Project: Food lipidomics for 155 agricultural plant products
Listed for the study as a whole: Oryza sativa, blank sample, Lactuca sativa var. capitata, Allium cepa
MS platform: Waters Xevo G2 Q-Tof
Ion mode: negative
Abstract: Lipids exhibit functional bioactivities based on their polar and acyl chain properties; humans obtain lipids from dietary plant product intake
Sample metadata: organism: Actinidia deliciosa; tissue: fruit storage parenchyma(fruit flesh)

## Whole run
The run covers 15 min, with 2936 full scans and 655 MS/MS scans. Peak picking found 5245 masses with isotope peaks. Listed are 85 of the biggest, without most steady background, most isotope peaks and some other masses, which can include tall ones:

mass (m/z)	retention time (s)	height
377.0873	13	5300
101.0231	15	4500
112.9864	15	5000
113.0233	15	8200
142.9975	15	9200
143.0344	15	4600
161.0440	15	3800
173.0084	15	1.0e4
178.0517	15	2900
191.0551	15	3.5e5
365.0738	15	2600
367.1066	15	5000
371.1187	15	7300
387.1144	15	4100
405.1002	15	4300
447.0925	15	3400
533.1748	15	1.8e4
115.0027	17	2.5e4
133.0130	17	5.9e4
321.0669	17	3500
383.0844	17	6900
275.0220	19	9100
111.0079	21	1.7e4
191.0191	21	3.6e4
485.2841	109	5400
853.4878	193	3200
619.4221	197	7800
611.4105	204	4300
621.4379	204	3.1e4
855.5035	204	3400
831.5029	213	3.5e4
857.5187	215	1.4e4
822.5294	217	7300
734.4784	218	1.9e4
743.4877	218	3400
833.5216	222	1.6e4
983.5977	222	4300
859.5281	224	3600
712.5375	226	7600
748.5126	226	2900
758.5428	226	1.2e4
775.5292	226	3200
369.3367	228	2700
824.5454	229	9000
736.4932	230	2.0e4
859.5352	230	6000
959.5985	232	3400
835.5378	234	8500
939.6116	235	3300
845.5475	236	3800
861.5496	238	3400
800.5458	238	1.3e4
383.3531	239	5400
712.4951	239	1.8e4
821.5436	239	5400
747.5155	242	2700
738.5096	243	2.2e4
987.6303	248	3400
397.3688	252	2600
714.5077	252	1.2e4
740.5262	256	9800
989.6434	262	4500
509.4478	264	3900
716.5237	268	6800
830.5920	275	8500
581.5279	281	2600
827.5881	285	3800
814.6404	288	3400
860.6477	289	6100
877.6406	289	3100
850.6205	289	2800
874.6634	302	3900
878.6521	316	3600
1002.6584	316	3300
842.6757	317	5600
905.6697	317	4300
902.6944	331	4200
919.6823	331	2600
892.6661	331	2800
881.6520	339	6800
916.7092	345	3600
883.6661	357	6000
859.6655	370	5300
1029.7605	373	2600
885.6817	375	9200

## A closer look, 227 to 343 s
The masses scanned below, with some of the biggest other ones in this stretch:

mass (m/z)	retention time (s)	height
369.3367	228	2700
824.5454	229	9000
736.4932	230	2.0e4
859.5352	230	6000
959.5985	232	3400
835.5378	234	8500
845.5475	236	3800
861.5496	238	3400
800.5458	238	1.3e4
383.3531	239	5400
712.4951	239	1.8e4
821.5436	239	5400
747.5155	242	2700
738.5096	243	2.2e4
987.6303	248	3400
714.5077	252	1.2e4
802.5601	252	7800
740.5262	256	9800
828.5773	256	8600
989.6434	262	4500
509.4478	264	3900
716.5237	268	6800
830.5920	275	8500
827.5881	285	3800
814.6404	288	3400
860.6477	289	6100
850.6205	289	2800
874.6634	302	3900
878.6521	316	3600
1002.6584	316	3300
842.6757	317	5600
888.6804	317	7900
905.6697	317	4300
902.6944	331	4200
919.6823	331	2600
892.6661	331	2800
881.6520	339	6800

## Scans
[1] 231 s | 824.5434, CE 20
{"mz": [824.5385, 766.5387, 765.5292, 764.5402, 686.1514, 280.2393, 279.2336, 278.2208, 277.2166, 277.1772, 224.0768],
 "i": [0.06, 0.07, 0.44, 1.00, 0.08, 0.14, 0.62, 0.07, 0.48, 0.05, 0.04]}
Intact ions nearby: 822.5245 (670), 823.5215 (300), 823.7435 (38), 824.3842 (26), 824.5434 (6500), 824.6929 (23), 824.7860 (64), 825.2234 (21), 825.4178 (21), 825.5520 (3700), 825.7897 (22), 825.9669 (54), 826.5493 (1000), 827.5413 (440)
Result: Ion formula probably C45H79NO10P-. The call may need more than this one scan. (p = 0.79).
Peak formulas, by exact mass: 224.0768: C7H14NO7-; 277.1772: C17H25O3-; 277.2166: C18H29O2-; 279.2336: C18H31O2-; 824.5385: C45H79NO10P- precursor

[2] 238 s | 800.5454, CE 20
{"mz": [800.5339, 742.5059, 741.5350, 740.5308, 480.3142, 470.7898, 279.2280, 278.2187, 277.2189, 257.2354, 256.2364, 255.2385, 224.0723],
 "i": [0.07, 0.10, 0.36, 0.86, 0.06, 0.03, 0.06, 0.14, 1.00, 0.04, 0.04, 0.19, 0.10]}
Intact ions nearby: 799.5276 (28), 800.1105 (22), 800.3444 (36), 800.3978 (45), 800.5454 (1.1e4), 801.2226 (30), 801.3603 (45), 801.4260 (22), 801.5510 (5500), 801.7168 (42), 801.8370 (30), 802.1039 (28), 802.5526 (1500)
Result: Likely formula C42H78NO8P ([M+HCOO]-, ion C43H79NO10P-).

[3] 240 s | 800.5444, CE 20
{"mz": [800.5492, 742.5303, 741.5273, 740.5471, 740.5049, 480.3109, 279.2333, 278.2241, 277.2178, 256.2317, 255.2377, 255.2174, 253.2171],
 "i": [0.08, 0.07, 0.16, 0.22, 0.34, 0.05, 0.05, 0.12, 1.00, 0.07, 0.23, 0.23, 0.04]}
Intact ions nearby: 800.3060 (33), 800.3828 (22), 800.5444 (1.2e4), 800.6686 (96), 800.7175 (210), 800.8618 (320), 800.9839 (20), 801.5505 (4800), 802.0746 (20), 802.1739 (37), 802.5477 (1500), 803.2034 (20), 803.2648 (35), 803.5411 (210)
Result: Likely formula C42H78NO8P ([M+HCOO]-, ion C43H79NO10P-). (p = 0.92). Class: Glycerophospholipids. A better scan would help confirm this.
Peak formulas, by exact mass: 253.2171: C16H29O2-; 277.2178: C18H29O2-; 279.2333: C18H31O2-; 480.3109: C23H47NO7P-; 800.5492: C43H79NO10P- precursor

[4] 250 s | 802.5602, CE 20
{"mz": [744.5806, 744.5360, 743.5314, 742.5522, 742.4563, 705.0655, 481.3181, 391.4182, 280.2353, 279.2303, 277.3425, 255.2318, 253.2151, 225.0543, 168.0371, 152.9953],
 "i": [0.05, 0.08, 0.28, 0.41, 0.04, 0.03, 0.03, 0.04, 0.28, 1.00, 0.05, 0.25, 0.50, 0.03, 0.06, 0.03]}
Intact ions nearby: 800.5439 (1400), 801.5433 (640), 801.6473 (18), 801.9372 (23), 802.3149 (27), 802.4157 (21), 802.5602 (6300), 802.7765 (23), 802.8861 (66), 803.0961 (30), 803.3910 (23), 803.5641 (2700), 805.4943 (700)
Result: Likely the lipid PC 34:2 (C42H80NO8P, [M+HCOO]-). (p = 0.89).
Peak formulas, by exact mass: 253.2151: C16H29O2-; 255.2318: C16H31O2-; 279.2303: C18H31O2-

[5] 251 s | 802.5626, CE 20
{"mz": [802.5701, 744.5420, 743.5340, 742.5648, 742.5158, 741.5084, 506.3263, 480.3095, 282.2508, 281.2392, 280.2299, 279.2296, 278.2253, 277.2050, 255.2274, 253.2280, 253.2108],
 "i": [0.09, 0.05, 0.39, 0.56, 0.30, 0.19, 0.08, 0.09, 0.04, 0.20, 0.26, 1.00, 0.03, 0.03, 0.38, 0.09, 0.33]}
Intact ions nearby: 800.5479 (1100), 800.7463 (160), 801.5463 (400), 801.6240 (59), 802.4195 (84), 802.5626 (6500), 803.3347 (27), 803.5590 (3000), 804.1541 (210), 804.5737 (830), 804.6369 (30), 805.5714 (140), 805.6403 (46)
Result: Likely formula C42H80NO8P ([M+HCOO]-, ion C43H81NO10P-). (p = 0.84). Class: Glycerophospholipids.
Peak formulas, by exact mass: 279.2296: C18H31O2-; 280.2299: C17H30NO2-; 480.3095: C23H47NO7P-; 506.3263: C25H49NO7P-; 741.5084: C41H74O9P- (loss of C2H7NO)

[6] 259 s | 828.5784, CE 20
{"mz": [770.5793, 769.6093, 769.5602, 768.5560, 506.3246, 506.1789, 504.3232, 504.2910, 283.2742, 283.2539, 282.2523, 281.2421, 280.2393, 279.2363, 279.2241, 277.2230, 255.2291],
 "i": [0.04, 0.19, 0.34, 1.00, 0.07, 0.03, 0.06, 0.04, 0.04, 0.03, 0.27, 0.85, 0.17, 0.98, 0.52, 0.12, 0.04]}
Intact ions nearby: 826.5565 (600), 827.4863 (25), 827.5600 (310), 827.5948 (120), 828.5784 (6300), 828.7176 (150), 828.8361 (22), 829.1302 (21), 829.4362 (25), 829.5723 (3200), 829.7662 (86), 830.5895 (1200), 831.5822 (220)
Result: Tentatively the lipid PC 36:3 (C44H82NO8P, [M+HCOO]-). (p = 0.55).
Peak formulas, by exact mass: 506.3246: C25H49NO7P-; 768.5560: C43H79NO8P- (loss of C2H4O2)

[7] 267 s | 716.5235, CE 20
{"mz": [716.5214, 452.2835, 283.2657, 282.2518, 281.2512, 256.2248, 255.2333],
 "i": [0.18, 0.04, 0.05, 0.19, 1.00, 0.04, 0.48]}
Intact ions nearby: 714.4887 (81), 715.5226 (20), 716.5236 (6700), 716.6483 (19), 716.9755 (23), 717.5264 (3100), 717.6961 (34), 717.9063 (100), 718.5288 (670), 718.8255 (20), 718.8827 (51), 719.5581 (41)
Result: Tentatively the lipid PE 34:1 (C39H76NO8P, [M-H]-). (p = 0.53).
Peak formulas, by exact mass: 255.2333: C16H31O2-; 256.2248: C15H30NO2-; 281.2512: C18H33O2-; 283.2657: C18H35O2-; 716.5214: C39H75NO8P- precursor

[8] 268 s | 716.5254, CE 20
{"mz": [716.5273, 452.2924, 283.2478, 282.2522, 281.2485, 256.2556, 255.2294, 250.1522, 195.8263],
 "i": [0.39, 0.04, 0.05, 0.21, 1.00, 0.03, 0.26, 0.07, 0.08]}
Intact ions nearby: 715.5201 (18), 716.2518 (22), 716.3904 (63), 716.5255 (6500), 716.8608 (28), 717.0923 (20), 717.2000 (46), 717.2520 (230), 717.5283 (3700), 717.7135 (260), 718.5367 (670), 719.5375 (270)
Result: Tentatively the lipid PE 34:1 (C39H76NO8P, [M-H]-). A better scan would help confirm this. (p = 0.51).
Peak formulas, by exact mass: 281.2485: C18H33O2-; 716.5273: C39H75NO8P- precursor

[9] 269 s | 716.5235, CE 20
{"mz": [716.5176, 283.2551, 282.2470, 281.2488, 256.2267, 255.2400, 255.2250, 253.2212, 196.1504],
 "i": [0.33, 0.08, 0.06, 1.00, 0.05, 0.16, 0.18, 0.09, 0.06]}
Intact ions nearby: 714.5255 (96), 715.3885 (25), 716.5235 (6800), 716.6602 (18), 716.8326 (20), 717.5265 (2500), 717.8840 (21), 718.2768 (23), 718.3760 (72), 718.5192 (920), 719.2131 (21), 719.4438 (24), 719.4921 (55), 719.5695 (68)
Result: Tentatively the lipid PE 34:1 (C39H76NO8P, [M-H]-). A better scan would help confirm this. (p = 0.51).
Peak formulas, by exact mass: 281.2488: C18H33O2-; 716.5176: C39H75NO8P- precursor

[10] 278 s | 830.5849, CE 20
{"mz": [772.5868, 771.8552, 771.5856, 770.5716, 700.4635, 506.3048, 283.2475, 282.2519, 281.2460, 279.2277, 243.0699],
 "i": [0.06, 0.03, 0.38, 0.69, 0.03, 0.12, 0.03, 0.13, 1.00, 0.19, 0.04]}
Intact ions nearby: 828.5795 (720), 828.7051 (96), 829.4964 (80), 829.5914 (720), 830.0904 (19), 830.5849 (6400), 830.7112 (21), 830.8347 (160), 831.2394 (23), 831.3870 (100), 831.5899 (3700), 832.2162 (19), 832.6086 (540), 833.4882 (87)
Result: Tentatively the lipid PC 36:2 (C44H84NO8P, [M+HCOO]-). (p = 0.67).
Peak formulas, by exact mass: 281.2460: C18H33O2-; 506.3048: C21H49NO10P-; 770.5716: C43H81NO8P- (loss of C2H4O2); 771.5856: C44H84O8P- (loss of CHNO2)

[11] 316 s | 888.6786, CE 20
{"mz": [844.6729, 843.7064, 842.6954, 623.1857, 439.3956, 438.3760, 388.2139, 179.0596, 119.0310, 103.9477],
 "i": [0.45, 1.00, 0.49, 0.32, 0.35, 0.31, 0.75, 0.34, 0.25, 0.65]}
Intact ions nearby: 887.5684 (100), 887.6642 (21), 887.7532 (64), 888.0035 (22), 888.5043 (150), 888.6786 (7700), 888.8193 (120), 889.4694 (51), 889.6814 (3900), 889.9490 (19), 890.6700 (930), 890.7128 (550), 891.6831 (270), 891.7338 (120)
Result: Ion formula probably C49H94NO12-. Much of the strong signal is not assigned to this ion.

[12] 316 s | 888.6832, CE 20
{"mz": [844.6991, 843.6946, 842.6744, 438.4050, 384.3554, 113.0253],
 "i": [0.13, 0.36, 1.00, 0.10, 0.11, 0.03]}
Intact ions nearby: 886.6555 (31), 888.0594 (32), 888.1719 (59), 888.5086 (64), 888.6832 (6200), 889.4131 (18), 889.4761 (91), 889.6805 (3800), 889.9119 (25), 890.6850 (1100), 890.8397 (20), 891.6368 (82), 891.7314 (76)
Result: The ion is C49H94NO12-. A better scan would help confirm this. (p = 0.92).
Peak formulas, by exact mass: 842.6744: C48H92NO10- (loss of CH2O2)

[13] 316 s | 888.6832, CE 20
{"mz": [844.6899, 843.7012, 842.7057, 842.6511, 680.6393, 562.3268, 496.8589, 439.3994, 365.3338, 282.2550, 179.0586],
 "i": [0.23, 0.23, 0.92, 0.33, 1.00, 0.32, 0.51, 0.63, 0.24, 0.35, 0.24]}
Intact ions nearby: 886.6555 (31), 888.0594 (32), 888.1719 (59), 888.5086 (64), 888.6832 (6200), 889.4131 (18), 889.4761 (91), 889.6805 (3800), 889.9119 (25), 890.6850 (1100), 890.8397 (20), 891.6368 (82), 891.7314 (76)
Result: The ion is C49H94NO12-. (p = 0.94). Class: Sphingolipids. A better scan would help confirm this.
Peak formulas, by exact mass: 562.3268: C27H48NO11-; 680.6393: C46H82NO2-; 844.6899: C48H94NO10- (loss of CO2)

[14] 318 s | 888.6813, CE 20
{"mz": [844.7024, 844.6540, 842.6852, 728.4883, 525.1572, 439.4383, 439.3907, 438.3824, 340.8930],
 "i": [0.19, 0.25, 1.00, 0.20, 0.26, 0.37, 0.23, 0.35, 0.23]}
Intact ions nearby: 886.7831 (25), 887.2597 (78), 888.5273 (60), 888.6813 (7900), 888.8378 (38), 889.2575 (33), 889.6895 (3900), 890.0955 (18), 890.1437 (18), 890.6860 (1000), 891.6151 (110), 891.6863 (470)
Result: The ion is C49H94NO12-. A better scan would help confirm this.

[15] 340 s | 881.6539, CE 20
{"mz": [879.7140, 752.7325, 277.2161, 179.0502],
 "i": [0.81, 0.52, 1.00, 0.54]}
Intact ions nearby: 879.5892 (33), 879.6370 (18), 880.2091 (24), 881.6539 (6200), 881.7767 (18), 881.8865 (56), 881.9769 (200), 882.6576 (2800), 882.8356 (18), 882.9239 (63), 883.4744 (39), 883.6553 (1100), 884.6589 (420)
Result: Likely CCCCCC=CCC=CCCCCCCCC(=O)OCC1OC(OC2CCC3(C)C(=CCC4C3CCC3(C)C(C(C)C=CC(CC)C(C)C)CCC43)C2)C(O)C(O)C1O or a close isomer (C53H88O7, [M+HCOO]-). A better scan would help confirm this. (p = 0.73).
Ranked candidates for C53H88O7 [M+HCOO]-: 17% CCCCCC=CCC=CCCCCCCCC(=O)OCC1OC(OC2CCC3(C)C(=CCC4C3CCC3(C)C(C(C)C=CC(CC)C(C)C)CCC43)C2)C(O)C(O)C1O; 7% CC=C(CCC(C)C1CCC2C3CC=C4CC(OC5OC(COC(=O)CCCCCCCC=CCC=CCCCCC)C(O)C(O)C5O)CCC4(C)C3CCC12C)C(C)C; 76% not listed
Peak formulas, by exact mass: 179.0502: C13H7O-; 277.2161: C18H29O2-

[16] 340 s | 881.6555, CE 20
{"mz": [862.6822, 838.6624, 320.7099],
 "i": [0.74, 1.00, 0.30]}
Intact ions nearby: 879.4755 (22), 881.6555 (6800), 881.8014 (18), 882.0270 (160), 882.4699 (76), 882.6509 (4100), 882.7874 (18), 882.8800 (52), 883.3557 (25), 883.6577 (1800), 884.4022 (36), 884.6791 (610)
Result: Ion formula probably C54H89O9-. A better scan would help confirm this. Much of the strong signal is not assigned to this ion.

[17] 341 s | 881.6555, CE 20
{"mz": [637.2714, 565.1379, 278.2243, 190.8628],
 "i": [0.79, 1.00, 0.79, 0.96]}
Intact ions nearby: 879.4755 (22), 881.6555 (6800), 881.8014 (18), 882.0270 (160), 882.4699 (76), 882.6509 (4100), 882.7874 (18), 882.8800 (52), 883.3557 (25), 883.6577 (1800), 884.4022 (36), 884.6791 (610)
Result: Ion formula probably C54H89O9-. A better scan would help confirm this. Much of the strong signal is not assigned to this ion.

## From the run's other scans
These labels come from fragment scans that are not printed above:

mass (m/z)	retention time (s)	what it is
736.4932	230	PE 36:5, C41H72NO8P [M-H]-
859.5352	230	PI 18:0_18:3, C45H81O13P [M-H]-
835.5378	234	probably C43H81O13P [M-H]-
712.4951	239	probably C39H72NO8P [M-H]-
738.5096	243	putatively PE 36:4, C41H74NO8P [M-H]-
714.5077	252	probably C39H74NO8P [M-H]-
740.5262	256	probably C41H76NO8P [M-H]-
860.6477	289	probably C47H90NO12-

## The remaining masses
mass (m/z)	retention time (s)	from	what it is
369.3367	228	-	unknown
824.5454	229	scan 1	tentatively C45H79NO10P-
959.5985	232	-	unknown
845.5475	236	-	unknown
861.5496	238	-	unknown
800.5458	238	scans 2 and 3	probably C42H78NO8P [M+HCOO]-
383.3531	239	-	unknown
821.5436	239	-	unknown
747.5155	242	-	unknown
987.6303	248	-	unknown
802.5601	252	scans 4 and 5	likely PC 34:2, C42H80NO8P [M+HCOO]-
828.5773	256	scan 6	tentatively PC 36:3, C44H82NO8P [M+HCOO]-
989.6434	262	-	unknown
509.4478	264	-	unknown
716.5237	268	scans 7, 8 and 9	tentatively PE 34:1, C39H76NO8P [M-H]-
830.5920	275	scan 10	tentatively PC 36:2, C44H84NO8P [M+HCOO]-
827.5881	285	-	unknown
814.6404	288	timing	probably [M-H]- of the molecule that gives 860.6477 (C46H89NO10)
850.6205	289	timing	probably [M+Cl]- of the molecule that gives 860.6477 (C46H89NO10)
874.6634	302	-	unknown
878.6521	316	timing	probably [M+Cl]- of the molecule that gives 888.6804 (tentatively C48H93NO10)
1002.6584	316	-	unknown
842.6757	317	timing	probably [M-H]- of the molecule that gives 888.6804 (tentatively C48H93NO10)
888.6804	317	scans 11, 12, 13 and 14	tentatively C49H94NO12- (the spectrum may be mixed), which with 842.6757, 878.6521 and 905.6697 fits [M+HCOO]- of C48H93NO10
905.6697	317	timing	probably [M+NO3]- of the molecule that gives 888.6804 (tentatively C48H93NO10)
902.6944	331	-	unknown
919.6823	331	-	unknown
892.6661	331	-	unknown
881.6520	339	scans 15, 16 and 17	likely CCCCCC=CCC=CCCCCCCCC(=O)OCC1OC(OC2CCC3(C)C(=CCC4C3CCC3(C)C(C(C)C=CC(CC)C(C)C)CCC43)C2)C(O)C(O)C1O or an isomer, C53H88O7 [M+HCOO]-

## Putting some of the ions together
- At 289 s, 3 masses probably come from one molecule, C46H89NO10: 860.6477 [M+HCOO]-, 814.6404 [M-H]- and 850.6205 [M+Cl]-.
- At 317 s, 4 masses probably come from one molecule, C48H93NO10: 888.6804 [M+HCOO]-, 842.6757 [M-H]-, 878.6521 [M+Cl]- and 905.6697 [M+NO3]-.